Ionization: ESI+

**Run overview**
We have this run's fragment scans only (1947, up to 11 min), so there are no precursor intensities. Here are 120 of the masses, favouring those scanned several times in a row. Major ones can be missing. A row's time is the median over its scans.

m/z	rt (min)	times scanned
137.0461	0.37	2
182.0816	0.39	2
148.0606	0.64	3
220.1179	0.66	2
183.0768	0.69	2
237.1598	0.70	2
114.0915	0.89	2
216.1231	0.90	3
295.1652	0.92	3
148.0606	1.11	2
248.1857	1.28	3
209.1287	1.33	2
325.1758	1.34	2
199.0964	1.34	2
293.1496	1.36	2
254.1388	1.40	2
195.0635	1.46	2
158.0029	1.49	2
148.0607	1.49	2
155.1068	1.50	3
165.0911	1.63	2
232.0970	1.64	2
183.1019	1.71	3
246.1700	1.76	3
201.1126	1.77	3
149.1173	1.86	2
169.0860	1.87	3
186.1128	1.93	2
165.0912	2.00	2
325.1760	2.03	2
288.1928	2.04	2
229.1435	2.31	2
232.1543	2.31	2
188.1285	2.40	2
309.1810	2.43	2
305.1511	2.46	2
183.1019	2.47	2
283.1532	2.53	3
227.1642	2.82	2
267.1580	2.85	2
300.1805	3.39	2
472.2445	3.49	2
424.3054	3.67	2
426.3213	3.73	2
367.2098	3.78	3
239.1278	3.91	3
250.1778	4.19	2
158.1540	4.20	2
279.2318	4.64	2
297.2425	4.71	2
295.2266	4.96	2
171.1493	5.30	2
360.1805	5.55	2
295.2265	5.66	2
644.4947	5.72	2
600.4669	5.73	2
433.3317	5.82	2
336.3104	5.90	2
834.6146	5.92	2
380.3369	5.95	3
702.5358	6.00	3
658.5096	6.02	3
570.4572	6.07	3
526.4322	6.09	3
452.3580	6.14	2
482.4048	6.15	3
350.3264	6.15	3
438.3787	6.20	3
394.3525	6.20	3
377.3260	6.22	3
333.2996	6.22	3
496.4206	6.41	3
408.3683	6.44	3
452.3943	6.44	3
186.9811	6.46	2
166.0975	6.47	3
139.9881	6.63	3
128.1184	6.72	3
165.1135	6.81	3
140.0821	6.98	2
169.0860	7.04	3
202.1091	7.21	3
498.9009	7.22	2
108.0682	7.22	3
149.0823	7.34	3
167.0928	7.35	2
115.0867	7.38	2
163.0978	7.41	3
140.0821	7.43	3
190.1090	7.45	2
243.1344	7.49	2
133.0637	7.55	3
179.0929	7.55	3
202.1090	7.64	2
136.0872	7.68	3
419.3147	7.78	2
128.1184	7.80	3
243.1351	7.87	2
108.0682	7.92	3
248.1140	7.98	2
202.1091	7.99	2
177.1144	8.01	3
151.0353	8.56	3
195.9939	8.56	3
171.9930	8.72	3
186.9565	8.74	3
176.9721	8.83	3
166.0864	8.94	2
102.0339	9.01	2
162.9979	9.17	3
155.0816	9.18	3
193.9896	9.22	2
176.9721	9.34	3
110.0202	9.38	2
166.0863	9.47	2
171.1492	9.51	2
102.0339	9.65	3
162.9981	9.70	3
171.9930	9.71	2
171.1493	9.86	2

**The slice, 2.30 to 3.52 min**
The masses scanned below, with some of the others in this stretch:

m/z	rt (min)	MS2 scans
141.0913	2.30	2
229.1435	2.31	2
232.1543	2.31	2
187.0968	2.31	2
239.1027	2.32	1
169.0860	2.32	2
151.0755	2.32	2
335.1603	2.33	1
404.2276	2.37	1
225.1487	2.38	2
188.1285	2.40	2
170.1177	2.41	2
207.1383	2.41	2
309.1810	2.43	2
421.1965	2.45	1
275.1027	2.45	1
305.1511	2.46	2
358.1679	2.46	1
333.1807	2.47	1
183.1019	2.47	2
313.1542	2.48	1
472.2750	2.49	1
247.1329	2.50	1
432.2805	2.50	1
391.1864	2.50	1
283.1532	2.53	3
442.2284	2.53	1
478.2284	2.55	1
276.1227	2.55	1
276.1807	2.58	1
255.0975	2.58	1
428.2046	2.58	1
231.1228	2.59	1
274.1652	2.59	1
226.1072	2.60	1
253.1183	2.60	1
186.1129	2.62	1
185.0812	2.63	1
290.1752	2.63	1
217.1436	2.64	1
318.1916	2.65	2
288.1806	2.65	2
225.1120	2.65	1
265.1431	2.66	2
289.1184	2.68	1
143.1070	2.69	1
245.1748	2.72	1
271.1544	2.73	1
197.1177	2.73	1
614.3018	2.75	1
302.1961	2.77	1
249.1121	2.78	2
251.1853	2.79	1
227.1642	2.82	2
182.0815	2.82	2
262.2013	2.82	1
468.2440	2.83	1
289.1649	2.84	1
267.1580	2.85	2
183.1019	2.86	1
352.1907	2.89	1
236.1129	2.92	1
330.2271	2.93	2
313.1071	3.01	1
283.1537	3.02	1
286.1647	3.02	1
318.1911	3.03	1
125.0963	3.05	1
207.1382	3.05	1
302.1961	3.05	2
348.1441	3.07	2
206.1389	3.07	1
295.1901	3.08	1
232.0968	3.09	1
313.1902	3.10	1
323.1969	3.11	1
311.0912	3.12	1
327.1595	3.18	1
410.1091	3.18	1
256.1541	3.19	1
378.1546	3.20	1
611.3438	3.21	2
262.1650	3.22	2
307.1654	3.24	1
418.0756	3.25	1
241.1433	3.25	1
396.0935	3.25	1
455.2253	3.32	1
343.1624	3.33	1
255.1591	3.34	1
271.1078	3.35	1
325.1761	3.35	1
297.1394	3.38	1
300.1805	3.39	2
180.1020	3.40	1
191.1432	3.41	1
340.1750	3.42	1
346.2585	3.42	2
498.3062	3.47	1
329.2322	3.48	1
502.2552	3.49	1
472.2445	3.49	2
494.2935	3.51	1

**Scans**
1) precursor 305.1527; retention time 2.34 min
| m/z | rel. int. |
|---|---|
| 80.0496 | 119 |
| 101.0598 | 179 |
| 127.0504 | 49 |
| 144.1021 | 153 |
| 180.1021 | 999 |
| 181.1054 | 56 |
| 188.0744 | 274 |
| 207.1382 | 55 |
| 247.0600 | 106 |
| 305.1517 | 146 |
Ion C13H25N2O4S+, likely [M+H]+ of C13H24N2O4S; structure open. A better scan would help confirm this.
Peak formulas, by exact mass:
80.0496 C5H6N+
101.0598 C5H9O2+
127.0504 C5H7N2O2+ loss of C8H18O2S
144.1021 C7H14NO2+ loss of C6H11NO2S
180.1021 C10H14NO2+
188.0744 C8H14NO2S+ loss of C5H11NO2
207.1382 C13H19O2+
305.1517 C13H25N2O4S+ precursor

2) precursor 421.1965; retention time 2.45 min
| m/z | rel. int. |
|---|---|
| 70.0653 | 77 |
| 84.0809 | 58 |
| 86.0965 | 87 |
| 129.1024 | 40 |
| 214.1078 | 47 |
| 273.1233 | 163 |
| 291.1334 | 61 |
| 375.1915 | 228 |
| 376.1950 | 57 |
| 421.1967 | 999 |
Tentative composition C21H29N2O7+. A better scan would help confirm this.
Peak formulas, by exact mass:
70.0653 C4H8N+
84.0809 C5H10N+
86.0965 C5H12N+
129.1024 C6H13N2O+
214.1078 C10H16NO4+
273.1233 C15H17N2O3+ loss of C6H12O4
291.1334 C15H19N2O4+ loss of C6H10O3
375.1915 C20H27N2O5+ loss of CH2O2
421.1967 C21H29N2O7+ precursor

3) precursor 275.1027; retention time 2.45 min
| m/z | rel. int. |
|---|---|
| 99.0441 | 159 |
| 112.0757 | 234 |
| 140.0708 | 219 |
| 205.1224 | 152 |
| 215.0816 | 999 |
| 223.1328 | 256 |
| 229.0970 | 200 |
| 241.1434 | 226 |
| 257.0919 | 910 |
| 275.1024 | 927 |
Ion C14H15N2O4+, likely [M+H]+ of C14H14N2O4; structure open.
Peak formulas, by exact mass:
99.0441 C5H7O2+ loss of C9H8N2O2
112.0757 C6H10NO+ loss of C8H5NO3
140.0708 C7H10NO2+ loss of C7H5NO2
215.0816 C12H11N2O2+ loss of C2H4O2
229.0970 C13H13N2O2+ loss of CH2O2
257.0919 C14H13N2O3+ loss of H2O
275.1024 C14H15N2O4+ precursor

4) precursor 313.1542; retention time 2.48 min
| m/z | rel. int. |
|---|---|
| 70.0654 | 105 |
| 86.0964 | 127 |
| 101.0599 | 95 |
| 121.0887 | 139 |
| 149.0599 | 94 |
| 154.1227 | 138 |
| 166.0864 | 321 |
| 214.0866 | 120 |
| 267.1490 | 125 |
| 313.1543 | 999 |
Ion C18H21N2O3+, likely [M+H]+ of C18H20N2O3; structure open. A better scan would help confirm this.
Peak formulas, by exact mass:
70.0654 C4H8N+
86.0964 C5H12N+
101.0599 C5H9O2+
121.0887 C8H11N+•
149.0599 C9H9O2+ loss of C9H12N2O
154.1227 C9H16NO+ loss of C9H5NO2
166.0864 C9H12NO2+ loss of C9H9NO
214.0866 C13H12NO2+ loss of C5H9NO
267.1490 C17H19N2O+ loss of CH2O2
313.1543 C18H21N2O3+ precursor
Ranked candidates for C18H20N2O3 [M+H]+:
Phe-Phe, NC(Cc1ccccc1)C(=O)NC(Cc1ccccc1)C(=O)O, p=0.38
not listed, p=0.62

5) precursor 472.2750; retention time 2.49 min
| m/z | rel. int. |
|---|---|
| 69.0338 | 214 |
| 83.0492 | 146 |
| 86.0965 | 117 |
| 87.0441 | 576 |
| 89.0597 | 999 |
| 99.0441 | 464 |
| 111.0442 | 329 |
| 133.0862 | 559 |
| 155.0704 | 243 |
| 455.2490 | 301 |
Ion formula C20H42NO11+; adduct and structure open.
Peak formulas, by exact mass:
69.0338 C4H5O+
83.0492 C5H7O+
87.0441 C4H7O2+
89.0597 C4H9O2+
99.0441 C5H7O2+
111.0442 C6H7O2+
133.0862 C6H13O3+
155.0704 C8H11O3+
455.2490 C20H39O11+ loss of NH3

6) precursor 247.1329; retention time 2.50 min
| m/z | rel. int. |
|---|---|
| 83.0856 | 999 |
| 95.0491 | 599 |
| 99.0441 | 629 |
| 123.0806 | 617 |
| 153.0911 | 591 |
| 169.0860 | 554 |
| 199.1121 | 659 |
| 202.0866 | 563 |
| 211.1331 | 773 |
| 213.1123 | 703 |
Ion formula C15H19O3+; adduct and structure open.
Peak formulas, by exact mass:
83.0856 C6H11+ loss of C9H8O3
95.0491 C6H7O+ loss of C9H12O2
99.0441 C5H7O2+ loss of C10H12O
123.0806 C8H11O+ loss of C7H8O2
153.0911 C9H13O2+ loss of C6H6O
169.0860 C9H13O3+ loss of C6H6
199.1121 C14H15O+ loss of CH4O2

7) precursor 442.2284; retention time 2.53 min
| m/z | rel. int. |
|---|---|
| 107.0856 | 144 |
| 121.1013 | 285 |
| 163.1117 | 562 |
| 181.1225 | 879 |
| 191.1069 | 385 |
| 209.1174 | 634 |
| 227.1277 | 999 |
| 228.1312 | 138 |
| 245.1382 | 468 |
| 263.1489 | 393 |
Ion C18H36NO11+, likely [M+NH4]+ of C18H32O11; structure open.
Peak formulas, by exact mass:
107.0856 C8H11+
121.1013 C9H13+
163.1117 C11H15O+
181.1225 C11H17O2+
191.1069 C12H15O2+
209.1174 C12H17O3+
227.1277 C12H19O4+
245.1382 C12H21O5+ loss of C6H15NO6
263.1489 C12H23O6+ loss of C6H13NO5

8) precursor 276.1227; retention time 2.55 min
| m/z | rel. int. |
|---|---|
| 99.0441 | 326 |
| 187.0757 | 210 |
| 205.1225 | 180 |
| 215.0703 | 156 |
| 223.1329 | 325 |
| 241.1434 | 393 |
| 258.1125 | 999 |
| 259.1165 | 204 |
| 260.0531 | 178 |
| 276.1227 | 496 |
Ion C15H18NO4+, likely [M+H]+ of C15H17NO4; structure open.
Peak formulas, by exact mass:
99.0441 C5H7O2+ loss of C10H11NO2
187.0757 C12H11O2+ loss of C3H7NO2
205.1225 C13H17O2+ loss of C2HNO2
215.0703 C13H11O3+ loss of C2H7NO
258.1125 C15H16NO3+ loss of H2O
276.1227 C15H18NO4+ precursor

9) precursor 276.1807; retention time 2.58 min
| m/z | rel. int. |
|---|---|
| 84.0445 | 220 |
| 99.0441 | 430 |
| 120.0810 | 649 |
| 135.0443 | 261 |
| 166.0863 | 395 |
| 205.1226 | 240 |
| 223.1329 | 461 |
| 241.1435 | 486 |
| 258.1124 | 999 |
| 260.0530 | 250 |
Ion formula C13H26NO5+; adduct and structure open. A better scan would help confirm this.
Peak formulas, by exact mass:
99.0441 C5H7O2+ loss of C8H19NO3
135.0443 C8H7O2+
205.1226 C13H17O2+
223.1329 C13H19O3+ loss of 2 H2O + NH3
241.1435 C13H21O4+ loss of H2O + NH3

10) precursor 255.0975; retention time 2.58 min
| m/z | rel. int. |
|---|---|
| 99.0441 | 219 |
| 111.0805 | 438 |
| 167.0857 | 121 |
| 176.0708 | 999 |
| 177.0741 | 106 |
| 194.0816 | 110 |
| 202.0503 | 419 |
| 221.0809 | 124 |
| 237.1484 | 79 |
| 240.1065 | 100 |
Ion C11H15N2O5+, likely [M+NH4]+ of C11H11NO5; structure open.
Peak formulas, by exact mass:
99.0441 C5H7O2+ loss of C6H8N2O3
111.0805 C7H11O+ loss of C4H4N2O4
176.0708 C10H10NO2+ loss of CH5NO3
194.0816 C10H12NO3+ loss of CH3NO2
202.0503 C11H8NO3+ loss of 2 H2O + NH3

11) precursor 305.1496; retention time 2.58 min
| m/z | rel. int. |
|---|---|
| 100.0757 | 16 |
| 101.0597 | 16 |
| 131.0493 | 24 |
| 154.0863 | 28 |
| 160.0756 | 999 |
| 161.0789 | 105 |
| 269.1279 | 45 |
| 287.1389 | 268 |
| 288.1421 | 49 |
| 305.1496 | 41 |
Ion C16H21N2O4+, likely [M+H]+ of C16H20N2O4; structure open. Likely class: Indoles and derivatives.
Peak formulas, by exact mass:
160.0756 C10H10NO+ loss of C6H11NO3
269.1279 C16H17N2O2+ loss of 2 H2O
287.1389 C16H19N2O3+ loss of H2O
305.1496 C16H21N2O4+ precursor
Ranked candidates for C16H20N2O4 [M+H]+:
O=C(O)CCCCC(=O)NCCc1c[nH]c2ccc(O)cc12 (in silico), p=0.20
not listed, p=0.80

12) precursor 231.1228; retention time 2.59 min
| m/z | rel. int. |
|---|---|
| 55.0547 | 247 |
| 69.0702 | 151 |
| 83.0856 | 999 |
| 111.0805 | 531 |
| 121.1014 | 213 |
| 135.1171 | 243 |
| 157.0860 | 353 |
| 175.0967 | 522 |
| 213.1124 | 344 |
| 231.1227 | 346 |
Ion formula C11H19O5+; adduct and structure open.
Peak formulas, by exact mass:
55.0547 C4H7+ loss of C7H12O5
69.0702 C5H9+ loss of C6H10O5
83.0856 C6H11+ loss of C5H8O5
111.0805 C7H11O+ loss of C4H8O4
121.1014 C9H13+ loss of C2H6O5
135.1171 C10H15+ loss of CH4O5
157.0860 C8H13O3+ loss of C3H6O2
175.0967 C8H15O4+ loss of C3H4O
213.1124 C11H17O4+ loss of H2O
231.1227 C11H19O5+ precursor

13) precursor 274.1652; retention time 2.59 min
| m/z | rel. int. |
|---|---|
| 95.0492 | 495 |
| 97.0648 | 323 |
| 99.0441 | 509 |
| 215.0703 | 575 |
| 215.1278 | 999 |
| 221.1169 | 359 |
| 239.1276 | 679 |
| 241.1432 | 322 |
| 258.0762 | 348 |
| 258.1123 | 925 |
Tentative composition C13H24NO5+.
Peak formulas, by exact mass:
95.0492 C6H7O+ loss of C7H17NO4
97.0648 C6H9O+ loss of C7H15NO4
99.0441 C5H7O2+ loss of C8H17NO3
215.1278 C11H19O4+ loss of C2H5NO
221.1169 C13H17O3+ loss of 2 H2O + NH3
239.1276 C13H19O4+ loss of H2O + NH3

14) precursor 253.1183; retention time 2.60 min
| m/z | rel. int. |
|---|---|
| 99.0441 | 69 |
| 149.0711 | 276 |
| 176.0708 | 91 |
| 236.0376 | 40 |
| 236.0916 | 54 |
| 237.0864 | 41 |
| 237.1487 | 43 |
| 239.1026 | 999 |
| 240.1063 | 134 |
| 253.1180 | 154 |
Ion C12H17N2O4+, likely [M+H]+ of C12H16N2O4; structure open.
Peak formulas, by exact mass:
99.0441 C5H7O2+ loss of C7H10N2O2
149.0711 C8H9N2O+ loss of C4H8O3
176.0708 C10H10NO2+ loss of C2H7NO2
236.0916 C12H14NO4+ loss of NH3
237.0864 C11H13N2O4+ loss of CH4
239.1026 C11H15N2O4+ loss of CH2
253.1180 C12H17N2O4+ precursor

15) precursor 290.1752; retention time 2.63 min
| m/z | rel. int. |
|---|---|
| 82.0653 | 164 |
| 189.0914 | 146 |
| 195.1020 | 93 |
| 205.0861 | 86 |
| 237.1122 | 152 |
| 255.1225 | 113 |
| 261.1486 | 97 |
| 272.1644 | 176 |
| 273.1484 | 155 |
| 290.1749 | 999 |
Ion formula C17H24NO3+; adduct and structure open.
Peak formulas, by exact mass:
82.0653 C5H8N+
189.0914 C12H13O2+ loss of C5H11NO
195.1020 C11H15O3+ loss of C6H9N
205.0861 C12H13O3+ loss of C5H11N
261.1486 C16H21O3+ loss of CH3N
272.1644 C17H22NO2+ loss of H2O
273.1484 C17H21O3+ loss of NH3
290.1749 C17H24NO3+ precursor

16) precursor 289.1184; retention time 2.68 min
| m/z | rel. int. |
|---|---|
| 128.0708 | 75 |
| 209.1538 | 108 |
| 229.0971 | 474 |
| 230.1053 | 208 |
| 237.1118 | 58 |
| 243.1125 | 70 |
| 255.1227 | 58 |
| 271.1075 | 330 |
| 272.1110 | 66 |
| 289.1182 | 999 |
Ion C15H17N2O4+, likely [M+H]+ of C15H16N2O4; structure open.
Peak formulas, by exact mass:
128.0708 C6H10NO2+ loss of C9H7NO2
229.0971 C13H13N2O2+ loss of C2H4O2
230.1053 C13H14N2O2+•
243.1125 C14H15N2O2+ loss of CH2O2
271.1075 C15H15N2O3+ loss of H2O
289.1182 C15H17N2O4+ precursor

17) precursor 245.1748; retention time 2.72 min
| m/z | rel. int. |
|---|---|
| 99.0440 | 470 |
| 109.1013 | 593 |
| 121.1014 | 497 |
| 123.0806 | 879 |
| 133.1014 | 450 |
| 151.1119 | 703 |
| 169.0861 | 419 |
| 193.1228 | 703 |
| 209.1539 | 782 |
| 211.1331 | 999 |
Ion C13H25O4+, likely [M+H]+ of C13H24O4; structure open.
Peak formulas, by exact mass:
99.0440 C5H7O2+ loss of C8H18O2
109.1013 C8H13+ loss of C5H12O4
121.1014 C9H13+
123.0806 C8H11O+
133.1014 C10H13+
151.1119 C10H15O+
193.1228 C12H17O2+
209.1539 C13H21O2+ loss of 2 H2O
211.1331 C12H19O3+

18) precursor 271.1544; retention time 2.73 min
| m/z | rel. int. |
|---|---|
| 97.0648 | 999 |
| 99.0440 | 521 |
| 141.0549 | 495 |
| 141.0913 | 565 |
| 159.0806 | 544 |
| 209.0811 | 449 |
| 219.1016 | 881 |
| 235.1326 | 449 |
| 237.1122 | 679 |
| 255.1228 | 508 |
Ion formula C14H23O5+; adduct and structure open.
Peak formulas, by exact mass:
97.0648 C6H9O+ loss of C8H14O4
99.0440 C5H7O2+ loss of C9H16O3
141.0549 C7H9O3+ loss of C7H14O2
141.0913 C8H13O2+ loss of C6H10O3
159.0806 C11H11O+
209.0811 C11H13O4+
219.1016 C13H15O3+
235.1326 C14H19O3+ loss of 2 H2O
237.1122 C13H17O4+
255.1228 C13H19O5+ loss of CH4

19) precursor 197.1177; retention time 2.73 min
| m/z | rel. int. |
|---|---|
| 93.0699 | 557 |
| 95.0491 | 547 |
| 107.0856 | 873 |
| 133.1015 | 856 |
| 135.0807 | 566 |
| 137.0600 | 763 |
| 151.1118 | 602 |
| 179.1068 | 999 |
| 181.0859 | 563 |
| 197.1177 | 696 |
Ion formula C11H17O3+; adduct and structure open.
Peak formulas, by exact mass:
93.0699 C7H9+ loss of C4H8O3
95.0491 C6H7O+ loss of C5H10O2
107.0856 C8H11+ loss of C3H6O3
133.1015 C10H13+ loss of CH2O2 + H2O
135.0807 C9H11O+ loss of C2H6O2
137.0600 C8H9O2+ loss of C3H8O
151.1118 C10H15O+ loss of CH2O2
179.1068 C11H15O2+ loss of H2O
181.0859 C10H13O3+ loss of CH4
197.1177 C11H17O3+ precursor

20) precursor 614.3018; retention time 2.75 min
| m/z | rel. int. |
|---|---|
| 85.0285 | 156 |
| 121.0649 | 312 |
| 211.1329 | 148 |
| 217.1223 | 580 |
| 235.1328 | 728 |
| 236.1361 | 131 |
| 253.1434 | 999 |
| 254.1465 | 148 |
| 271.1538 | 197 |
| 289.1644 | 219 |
Ion C26H48NO15+, likely [M+NH4]+ of C26H44O15; structure open.
Peak formulas, by exact mass:
85.0285 C4H5O2+
121.0649 C8H9O+
211.1329 C12H19O3+
217.1223 C14H17O2+
235.1328 C14H19O3+
253.1434 C14H21O4+
271.1538 C14H23O5+
289.1644 C14H25O6+

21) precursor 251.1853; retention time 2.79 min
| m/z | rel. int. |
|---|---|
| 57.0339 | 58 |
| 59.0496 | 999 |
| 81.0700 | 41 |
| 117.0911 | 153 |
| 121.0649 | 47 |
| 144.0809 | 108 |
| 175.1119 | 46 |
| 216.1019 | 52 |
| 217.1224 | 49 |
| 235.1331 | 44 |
Ion C12H27O5+, likely [M+H]+ of C12H26O5; structure open. Likely class: Organooxygen compounds.
Peak formulas, by exact mass:
57.0339 C3H5O+
59.0496 C3H7O+ loss of C9H20O4
81.0700 C6H9+
117.0911 C6H13O2+ loss of C6H14O3
121.0649 C8H9O+
Ranked candidates for C12H26O5 [M+H]+:
Tetrapropylene glycol, CC(O)COC(C)COC(C)COC(C)CO, p=0.48
CC(O)COCC(C)OC(C)COCC(C)O, p=0.05
1-[2-[2-(2-hydroxypropoxy)propoxy]propoxy]propan-2-ol, CC(O)COCC(C)OCC(C)OCC(C)O, p=0.04
CC(O)COC(C)COCC(C)OCC(C)O, p=0.04
not listed, p=0.39

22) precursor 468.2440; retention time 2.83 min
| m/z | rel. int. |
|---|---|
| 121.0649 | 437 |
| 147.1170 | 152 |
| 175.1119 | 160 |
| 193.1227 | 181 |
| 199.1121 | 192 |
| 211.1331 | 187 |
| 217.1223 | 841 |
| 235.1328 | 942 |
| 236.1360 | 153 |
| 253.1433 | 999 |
Ion C20H38NO11+, likely [M+NH4]+ of C20H34O11; structure open.
Peak formulas, by exact mass:
121.0649 C8H9O+
147.1170 C11H15+
175.1119 C12H15O+
193.1227 C12H17O2+
199.1121 C14H15O+
211.1331 C12H19O3+
217.1223 C14H17O2+
235.1328 C14H19O3+
253.1433 C14H21O4+

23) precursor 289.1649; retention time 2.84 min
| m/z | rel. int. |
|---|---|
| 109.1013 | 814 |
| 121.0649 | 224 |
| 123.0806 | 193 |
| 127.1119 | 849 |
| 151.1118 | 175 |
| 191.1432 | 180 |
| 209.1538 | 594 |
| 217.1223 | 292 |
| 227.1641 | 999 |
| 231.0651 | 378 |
Ion C14H25O6+, likely [M+H]+ of C14H24O6; structure open.
Peak formulas, by exact mass:
109.1013 C8H13+ loss of C6H12O6
121.0649 C8H9O+
123.0806 C8H11O+ loss of C6H14O5
127.1119 C8H15O+ loss of C6H10O5
151.1118 C10H15O+ loss of C4H10O5
191.1432 C13H19O+
209.1538 C13H21O2+ loss of CH4O4
217.1223 C14H17O2+
227.1641 C13H23O3+ loss of CH2O3
Ranked candidates for C14H24O6 [M+H]+:
3,10-dihydroxy-4,9-dimethyldodec-6-enedioic acid, CC(CC=CCC(C)C(O)CC(=O)O)C(O)CC(=O)O, p=0.20
not listed, p=0.80

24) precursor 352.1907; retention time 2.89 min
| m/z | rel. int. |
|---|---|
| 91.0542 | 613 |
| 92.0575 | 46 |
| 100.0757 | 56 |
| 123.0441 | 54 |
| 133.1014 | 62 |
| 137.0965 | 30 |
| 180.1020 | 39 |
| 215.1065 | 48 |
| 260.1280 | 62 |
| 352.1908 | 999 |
Ion formula C22H26NO3+; adduct and structure open.
Peak formulas, by exact mass:
91.0542 C7H7+
100.0757 C5H10NO+
123.0441 C7H7O2+
133.1014 C10H13+
137.0965 C9H13O+
180.1020 C10H14NO2+ loss of C12H12O
215.1065 C14H15O2+ loss of C8H11NO
260.1280 C15H18NO3+ loss of C7H8
352.1908 C22H26NO3+ precursor

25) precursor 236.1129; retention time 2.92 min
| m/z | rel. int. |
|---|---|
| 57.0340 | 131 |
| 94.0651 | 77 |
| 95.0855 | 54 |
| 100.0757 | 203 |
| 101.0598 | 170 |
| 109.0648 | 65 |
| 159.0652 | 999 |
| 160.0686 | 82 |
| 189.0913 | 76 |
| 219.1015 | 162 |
Ion formula C9H18NO6+; adduct and structure open.
Peak formulas, by exact mass:
57.0340 C3H5O+ loss of C6H13NO5
95.0855 C7H11+ loss of C2H7NO6
101.0598 C5H9O2+ loss of C4H9NO4
109.0648 C7H9O+
159.0652 C7H11O4+ loss of C2H7NO2

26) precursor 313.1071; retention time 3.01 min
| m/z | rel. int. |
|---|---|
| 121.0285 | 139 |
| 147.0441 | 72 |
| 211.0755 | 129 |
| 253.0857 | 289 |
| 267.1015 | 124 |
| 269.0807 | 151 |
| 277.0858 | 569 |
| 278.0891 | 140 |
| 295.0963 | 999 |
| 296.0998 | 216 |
Ion formula C18H17O5+; adduct and structure open.
Peak formulas, by exact mass:
121.0285 C7H5O2+ loss of C11H12O3
147.0441 C9H7O2+ loss of C9H10O3
211.0755 C14H11O2+ loss of C4H6O3
253.0857 C16H13O3+ loss of C2H4O2
267.1015 C17H15O3+ loss of CH2O2
269.0807 C16H13O4+ loss of C2H4O
277.0858 C18H13O3+ loss of 2 H2O
295.0963 C18H15O4+ loss of H2O

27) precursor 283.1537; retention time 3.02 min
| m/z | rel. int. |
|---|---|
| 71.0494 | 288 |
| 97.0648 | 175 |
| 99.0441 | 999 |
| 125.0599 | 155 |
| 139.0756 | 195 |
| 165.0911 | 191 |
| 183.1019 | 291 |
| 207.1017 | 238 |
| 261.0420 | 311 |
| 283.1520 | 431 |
Ion formula C15H23O5+; adduct and structure open.
Peak formulas, by exact mass:
71.0494 C4H7O+
97.0648 C6H9O+ loss of C9H14O4
99.0441 C5H7O2+ loss of C10H16O3
125.0599 C7H9O2+ loss of C8H14O3
139.0756 C8H11O2+ loss of C7H12O3
165.0911 C10H13O2+ loss of C5H10O3
183.1019 C10H15O3+ loss of C5H8O2
207.1017 C12H15O3+ loss of C3H8O2
283.1520 C15H23O5+ precursor

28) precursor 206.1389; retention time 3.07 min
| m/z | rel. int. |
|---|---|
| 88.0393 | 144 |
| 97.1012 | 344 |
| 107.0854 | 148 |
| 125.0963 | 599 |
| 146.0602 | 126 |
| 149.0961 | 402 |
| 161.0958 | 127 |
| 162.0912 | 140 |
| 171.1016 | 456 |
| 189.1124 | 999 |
Ion formula C9H20NO4+; adduct and structure open.
Peak formulas, by exact mass:
97.1012 C7H13+ loss of C2H7NO4
107.0854 C8H11+
125.0963 C8H13O+
171.1016 C9H15O3+ loss of H2O + NH3
189.1124 C9H17O4+ loss of NH3

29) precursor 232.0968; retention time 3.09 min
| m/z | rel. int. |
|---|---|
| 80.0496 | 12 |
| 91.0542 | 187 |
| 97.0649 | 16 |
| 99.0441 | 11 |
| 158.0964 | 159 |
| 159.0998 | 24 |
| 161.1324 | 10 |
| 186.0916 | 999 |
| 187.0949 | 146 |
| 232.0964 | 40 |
Ion C13H14NO3+, likely [M+H]+ of C13H13NO3; structure open.
Peak formulas, by exact mass:
91.0542 C7H7+ loss of C6H7NO3
158.0964 C11H12N+ loss of C2H2O3
186.0916 C12H12NO+ loss of CH2O2
232.0964 C13H14NO3+ precursor

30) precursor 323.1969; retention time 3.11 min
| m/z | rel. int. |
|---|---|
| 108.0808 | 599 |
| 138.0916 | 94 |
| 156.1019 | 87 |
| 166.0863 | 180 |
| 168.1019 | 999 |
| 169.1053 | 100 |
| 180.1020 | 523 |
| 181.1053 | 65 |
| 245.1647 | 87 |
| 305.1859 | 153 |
Tentative composition C17H27N2O4+.
Peak formulas, by exact mass:
108.0808 C7H10N+
138.0916 C8H12NO+ loss of C9H15NO3
156.1019 C8H14NO2+ loss of C9H13NO2
166.0863 C9H12NO2+ loss of C8H15NO2
168.1019 C9H14NO2+ loss of C8H13NO2
180.1020 C10H14NO2+ loss of C7H13NO2
245.1647 C15H21N2O+ loss of C2H6O3
305.1859 C17H25N2O3+ loss of H2O

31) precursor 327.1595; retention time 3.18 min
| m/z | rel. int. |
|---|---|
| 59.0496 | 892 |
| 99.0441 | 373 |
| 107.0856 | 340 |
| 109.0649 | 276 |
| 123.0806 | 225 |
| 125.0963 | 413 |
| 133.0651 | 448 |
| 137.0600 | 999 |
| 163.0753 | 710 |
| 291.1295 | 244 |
Ion formula C20H23O4+; adduct and structure open.
Peak formulas, by exact mass:
59.0496 C3H7O+
99.0441 C5H7O2+
107.0856 C8H11+
109.0649 C7H9O+
123.0806 C8H11O+
125.0963 C8H13O+
133.0651 C9H9O+ loss of C11H14O3
137.0600 C8H9O2+ loss of C12H14O2
163.0753 C10H11O2+ loss of C10H12O2

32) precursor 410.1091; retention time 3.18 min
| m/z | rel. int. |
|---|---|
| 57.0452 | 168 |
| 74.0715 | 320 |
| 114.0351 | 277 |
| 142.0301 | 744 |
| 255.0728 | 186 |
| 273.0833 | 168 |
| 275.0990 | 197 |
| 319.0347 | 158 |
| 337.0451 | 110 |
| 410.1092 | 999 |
Putatively Verubecestat (C17H17F2N5O3S, [M+H]+): CN1C(N)=NC(C)(c2cc(NC(=O)c3ccc(F)cn3)ccc2F)CS1(=O)=O.
Peak formulas, by exact mass:
57.0452 C2H5N2+
114.0351 C5H5FNO+
142.0301 C6H5FNO2+
275.0990 C15H13F2N2O+ loss of C2H5N3O2S
319.0347 C15H9F2N2O2S+ loss of C2H9N3O
337.0451 C15H11F2N2O3S+ loss of C2H7N3
410.1092 C17H18F2N5O3S+ precursor

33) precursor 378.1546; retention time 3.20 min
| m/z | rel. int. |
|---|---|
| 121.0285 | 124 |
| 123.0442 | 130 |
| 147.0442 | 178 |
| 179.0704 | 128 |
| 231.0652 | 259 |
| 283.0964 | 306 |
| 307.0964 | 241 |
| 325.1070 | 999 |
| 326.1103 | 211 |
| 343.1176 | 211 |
Ion C19H24NO7+, likely [M+NH4]+ of C19H20O7; structure open.
Peak formulas, by exact mass:
121.0285 C7H5O2+
123.0442 C7H7O2+
147.0442 C9H7O2+
179.0704 C10H11O3+ loss of C9H13NO4
231.0652 C13H11O4+ loss of C6H13NO3
283.0964 C17H15O4+
307.0964 C19H15O4+
325.1070 C19H17O5+ loss of 2 H2O + NH3
343.1176 C19H19O6+ loss of H2O + NH3

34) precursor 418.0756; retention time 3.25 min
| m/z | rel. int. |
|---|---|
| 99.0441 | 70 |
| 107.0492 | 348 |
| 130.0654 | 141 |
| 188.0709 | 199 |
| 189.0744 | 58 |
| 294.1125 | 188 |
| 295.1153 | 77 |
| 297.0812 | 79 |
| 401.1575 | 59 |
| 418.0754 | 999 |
Tentatively CC1(c2cc(NC(=O)c3ccc(F)cn3)ccc2F)CS(=O)(=O)NC(N)=N1 (C16H15F2N5O3S, [M+Na]+). Another ion of the same compound would help confirm this.
Peak formulas, by exact mass:
99.0441 C5H7O2+
107.0492 C7H7O+
294.1125 C14H14FN5Na+ loss of C2HFO3S
418.0754 C16H15F2N5NaO3S+ precursor

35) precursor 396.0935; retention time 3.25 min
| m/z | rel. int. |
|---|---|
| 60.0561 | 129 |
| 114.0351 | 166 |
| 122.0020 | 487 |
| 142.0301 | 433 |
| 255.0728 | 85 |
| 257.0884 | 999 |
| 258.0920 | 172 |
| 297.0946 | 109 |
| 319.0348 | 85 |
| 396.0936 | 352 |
Comes out with scan 34, and together they fit one molecule, C16H15F2N5O3S, as [M+Na]+ there and [M+H]+ here. Tentatively CC1(c2cc(NC(=O)c3ccc(F)cn3)ccc2F)CS(=O)(=O)NC(N)=N1 (C16H15F2N5O3S, [M+H]+). Likely class: Benzene and substituted derivatives.
Peak formulas, by exact mass:
114.0351 C5H5FNO+
142.0301 C6H5FNO2+
257.0884 C15H11F2N2+ loss of CH5N3O3S
297.0946 C16H11F2N4+
319.0348 C15H9F2N2O2S+ loss of CH7N3O
396.0936 C16H16F2N5O3S+ precursor
Ranked candidates for C16H15F2N5O3S [M+H]+:
CC1(c2cc(NC(=O)c3ccc(F)cn3)ccc2F)CS(=O)(=O)NC(N)=N1, p=0.66
not listed, p=0.34

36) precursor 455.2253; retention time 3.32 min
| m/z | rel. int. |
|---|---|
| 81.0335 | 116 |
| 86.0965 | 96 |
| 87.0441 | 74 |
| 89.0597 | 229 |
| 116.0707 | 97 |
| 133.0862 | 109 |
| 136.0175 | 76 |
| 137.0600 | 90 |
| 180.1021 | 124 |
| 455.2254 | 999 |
Low-mass fragments fit 133.0862 C6H13O3+, 116.0707 C5H10NO2+, 89.0597 C4H9O2+, 87.0441 C4H7O2+, 86.0965 C5H12N+, 81.0335 C5H5O+. Often a marker: 133.0862 (polyethylene glycol unit), 89.0597 (polyethylene glycol unit), 86.0965 (leucine or isoleucine immonium); isomers are possible.

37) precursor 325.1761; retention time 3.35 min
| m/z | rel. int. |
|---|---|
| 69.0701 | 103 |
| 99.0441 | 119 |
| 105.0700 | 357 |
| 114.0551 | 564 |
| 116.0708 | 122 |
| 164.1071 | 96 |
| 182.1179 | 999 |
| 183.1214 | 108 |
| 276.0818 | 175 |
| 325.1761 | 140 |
Low-mass fragments fit 164.1071 C10H14NO+, 116.0708 C5H10NO2+, 114.0551 C5H8NO2+, 105.0700 C8H9+, 99.0441 C5H7O2+, 69.0701 C5H9+. Ranked ion formulas (unconfirmed): C16H25N2O5+, score 0.31.

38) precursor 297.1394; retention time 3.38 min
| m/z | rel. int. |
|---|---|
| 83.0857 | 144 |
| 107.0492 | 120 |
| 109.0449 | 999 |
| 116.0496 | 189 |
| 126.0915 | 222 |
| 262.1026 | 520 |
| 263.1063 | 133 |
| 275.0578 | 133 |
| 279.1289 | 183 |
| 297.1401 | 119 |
Likely Didesmethyl-citalopram, N#Cc1ccc2c(c1)COC2(CCCN)c1ccc(F)cc1 or a close isomer (C18H17FN2O, [M+H]+).
Peak formulas, by exact mass:
83.0857 C6H11+
107.0492 C7H7O+ loss of C11H11FN2
109.0449 C7H6F+ loss of C11H12N2O
116.0496 C8H6N+ loss of C10H12FNO
126.0915 C7H12NO+ loss of C11H6FN
262.1026 C18H13FN+ loss of H2O + NH3
279.1289 C18H16FN2+ loss of H2O
297.1401 C18H18FN2O+ precursor
Ranked candidates for C18H17FN2O [M+H]+:
Didesmethyl-citalopram, N#Cc1ccc2c(c1)COC2(CCCN)c1ccc(F)cc1, p=0.26
[C-]#[N+]c1ccc2c(c1)COC2(CCCN)c1ccc(F)cc1, p=0.05
not listed, p=0.69

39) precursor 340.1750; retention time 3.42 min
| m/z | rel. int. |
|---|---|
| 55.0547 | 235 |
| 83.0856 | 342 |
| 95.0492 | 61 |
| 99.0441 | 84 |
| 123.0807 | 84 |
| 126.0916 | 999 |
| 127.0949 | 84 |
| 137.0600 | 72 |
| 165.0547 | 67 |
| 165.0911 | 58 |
Tentative composition C17H26NO6+. A better scan would help confirm this.
Peak formulas, by exact mass:
55.0547 C4H7+
83.0856 C6H11+
95.0492 C6H7O+
99.0441 C5H7O2+
123.0807 C8H11O+
126.0916 C7H12NO+
137.0600 C8H9O2+
165.0547 C9H9O3+ loss of C8H17NO3
165.0911 C10H13O2+ loss of C7H13NO4

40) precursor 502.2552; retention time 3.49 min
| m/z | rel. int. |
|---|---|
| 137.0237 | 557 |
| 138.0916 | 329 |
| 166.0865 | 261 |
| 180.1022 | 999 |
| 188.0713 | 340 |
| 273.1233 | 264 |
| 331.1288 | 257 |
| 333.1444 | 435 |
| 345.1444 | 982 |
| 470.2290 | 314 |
Losses from the precursor: CH4O to 470.2290. Low-mass fragments fit 138.0916 C8H12NO+. Ranked ion formulas (unconfirmed): C26H36N3O7+, score 0.43.

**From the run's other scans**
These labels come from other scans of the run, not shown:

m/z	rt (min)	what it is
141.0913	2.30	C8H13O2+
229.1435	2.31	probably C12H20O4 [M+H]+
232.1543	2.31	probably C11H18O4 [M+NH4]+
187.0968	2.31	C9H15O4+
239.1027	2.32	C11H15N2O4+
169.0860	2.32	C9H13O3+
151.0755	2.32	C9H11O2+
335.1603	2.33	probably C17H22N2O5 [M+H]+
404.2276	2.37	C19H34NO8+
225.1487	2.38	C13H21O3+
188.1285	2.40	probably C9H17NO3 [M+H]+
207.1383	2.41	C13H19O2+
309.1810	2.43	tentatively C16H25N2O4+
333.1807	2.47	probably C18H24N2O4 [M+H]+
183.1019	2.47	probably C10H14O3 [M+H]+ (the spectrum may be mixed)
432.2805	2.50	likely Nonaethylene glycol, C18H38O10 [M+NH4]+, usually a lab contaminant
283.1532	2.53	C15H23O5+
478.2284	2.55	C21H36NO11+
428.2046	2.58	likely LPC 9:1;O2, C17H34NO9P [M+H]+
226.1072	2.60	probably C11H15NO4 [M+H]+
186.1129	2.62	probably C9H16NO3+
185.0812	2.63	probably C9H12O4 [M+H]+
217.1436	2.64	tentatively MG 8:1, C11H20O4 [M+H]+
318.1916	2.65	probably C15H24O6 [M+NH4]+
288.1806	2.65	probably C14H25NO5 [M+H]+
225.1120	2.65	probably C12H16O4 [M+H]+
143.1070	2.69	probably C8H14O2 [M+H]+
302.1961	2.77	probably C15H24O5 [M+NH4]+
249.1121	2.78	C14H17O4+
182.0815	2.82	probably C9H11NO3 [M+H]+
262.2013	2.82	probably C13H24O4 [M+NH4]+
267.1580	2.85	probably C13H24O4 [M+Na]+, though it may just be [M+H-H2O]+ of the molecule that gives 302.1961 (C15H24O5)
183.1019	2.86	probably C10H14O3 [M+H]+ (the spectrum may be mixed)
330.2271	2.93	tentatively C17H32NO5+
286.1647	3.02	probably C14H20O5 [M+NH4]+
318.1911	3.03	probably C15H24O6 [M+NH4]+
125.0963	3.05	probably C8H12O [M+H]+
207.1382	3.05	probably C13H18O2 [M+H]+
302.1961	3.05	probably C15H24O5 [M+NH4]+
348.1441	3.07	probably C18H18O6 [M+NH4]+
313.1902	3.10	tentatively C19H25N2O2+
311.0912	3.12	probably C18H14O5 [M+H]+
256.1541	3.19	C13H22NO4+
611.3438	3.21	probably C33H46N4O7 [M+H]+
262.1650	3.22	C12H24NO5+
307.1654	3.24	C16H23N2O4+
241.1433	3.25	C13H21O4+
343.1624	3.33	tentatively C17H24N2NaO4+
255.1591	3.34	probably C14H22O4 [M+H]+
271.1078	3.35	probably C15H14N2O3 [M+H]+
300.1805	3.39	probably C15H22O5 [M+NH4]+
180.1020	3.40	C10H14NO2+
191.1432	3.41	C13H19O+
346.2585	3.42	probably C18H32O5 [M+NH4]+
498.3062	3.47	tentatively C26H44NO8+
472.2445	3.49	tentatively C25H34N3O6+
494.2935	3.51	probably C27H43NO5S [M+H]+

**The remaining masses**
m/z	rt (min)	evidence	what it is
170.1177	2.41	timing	probably [M+H-H2O]+ of the molecule that gives 188.1285 (C9H17NO3)
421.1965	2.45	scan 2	tentatively C21H29N2O7+
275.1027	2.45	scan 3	probably C14H14N2O4 [M+H]+
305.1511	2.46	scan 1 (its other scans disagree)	probably C13H24N2O4S [M+H]+
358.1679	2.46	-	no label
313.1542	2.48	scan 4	probably C18H20N2O3 [M+H]+
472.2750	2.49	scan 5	C20H42NO11+, in a PEG-type series, so probably a contaminant
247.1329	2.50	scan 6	C15H19O3+
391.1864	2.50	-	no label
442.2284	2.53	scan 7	probably C18H32O11 [M+NH4]+
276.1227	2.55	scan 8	probably C15H17NO4 [M+H]+
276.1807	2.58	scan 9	probably C13H26NO5+
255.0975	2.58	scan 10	probably C11H11NO5 [M+NH4]+
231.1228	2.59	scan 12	C11H19O5+
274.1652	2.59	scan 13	tentatively C13H24NO5+
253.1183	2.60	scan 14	probably C12H16N2O4 [M+H]+
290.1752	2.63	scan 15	C17H24NO3+
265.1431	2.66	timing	probably [M+H-2H2O]+ of the molecule that gives 318.1916 (C15H24O6)
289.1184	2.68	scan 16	probably C15H16N2O4 [M+H]+
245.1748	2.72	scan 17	probably C13H24O4 [M+H]+
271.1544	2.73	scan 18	C14H23O5+
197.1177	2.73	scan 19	C11H17O3+
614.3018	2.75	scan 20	probably C26H44O15 [M+NH4]+
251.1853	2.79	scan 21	probably C12H26O5 [M+H]+
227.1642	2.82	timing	probably [M+H-H2O]+ of the molecule that gives 262.2013 (C13H24O4)
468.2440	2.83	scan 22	probably C20H34O11 [M+NH4]+
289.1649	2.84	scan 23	probably C14H24O6 [M+H]+
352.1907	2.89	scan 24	C22H26NO3+
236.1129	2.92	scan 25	C9H18NO6+
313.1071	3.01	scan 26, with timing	probably [M+H-H2O]+ of the molecule that gives 348.1441 (C18H18O6)
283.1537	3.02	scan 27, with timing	probably [M+H-H2O]+ of the molecule that gives 318.1911 (C15H24O6)
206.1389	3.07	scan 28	C9H20NO4+
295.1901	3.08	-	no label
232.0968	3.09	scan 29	probably C13H13NO3 [M+H]+
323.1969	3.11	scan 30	tentatively C17H27N2O4+
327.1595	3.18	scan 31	C20H23O4+
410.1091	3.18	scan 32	putatively Verubecestat, C17H17F2N5O3S [M+H]+
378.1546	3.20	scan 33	probably C19H20O7 [M+NH4]+
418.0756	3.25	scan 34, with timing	probably [M+Na]+ of the molecule that gives 396.0935 (C16H15F2N5O3S)
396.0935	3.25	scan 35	tentatively CC1(c2cc(NC(=O)c3ccc(F)cn3)ccc2F)CS(=O)(=O)NC(N)=N1, C16H15F2N5O3S [M+H]+
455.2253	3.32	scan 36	no label
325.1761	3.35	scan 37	no label
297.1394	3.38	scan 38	likely Didesmethyl-citalopram or an isomer, C18H17FN2O [M+H]+
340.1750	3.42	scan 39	tentatively C17H26NO6+
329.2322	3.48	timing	probably [M+H]+ of the molecule that gives 346.2585 (C18H32O5)
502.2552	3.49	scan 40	no label

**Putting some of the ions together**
- At 2.40 min, 2 masses probably come from one molecule, C9H17NO3: 188.1285 [M+H]+ and 170.1177 [M+H-H2O]+.
- At 2.65 min, 2 masses probably come from one molecule, C15H24O6: 318.1916 [M+NH4]+ and 265.1431 [M+H-2H2O]+.
- At 2.82 min, 2 masses probably come from one molecule, C13H24O4: 262.2013 [M+NH4]+ and 227.1642 [M+H-H2O]+.
- At 3.03 min, 2 masses probably come from one molecule, C15H24O6: 318.1911 [M+NH4]+ and 283.1537 [M+H-H2O]+.
- At 3.07 min, 2 masses probably come from one molecule, C18H18O6: 348.1441 [M+NH4]+ and 313.1071 [M+H-H2O]+.
- At 3.25 min, 2 masses probably come from one molecule, tentatively CC1(c2cc(NC(=O)c3ccc(F)cn3)ccc2F)CS(=O)(=O)NC(N)=N1 (C16H15F2N5O3S): 396.0935 [M+H]+ and 418.0756 [M+Na]+.
- At 3.42 min, 2 masses probably come from one molecule, C18H32O5: 346.2585 [M+NH4]+ and 329.2322 [M+H]+.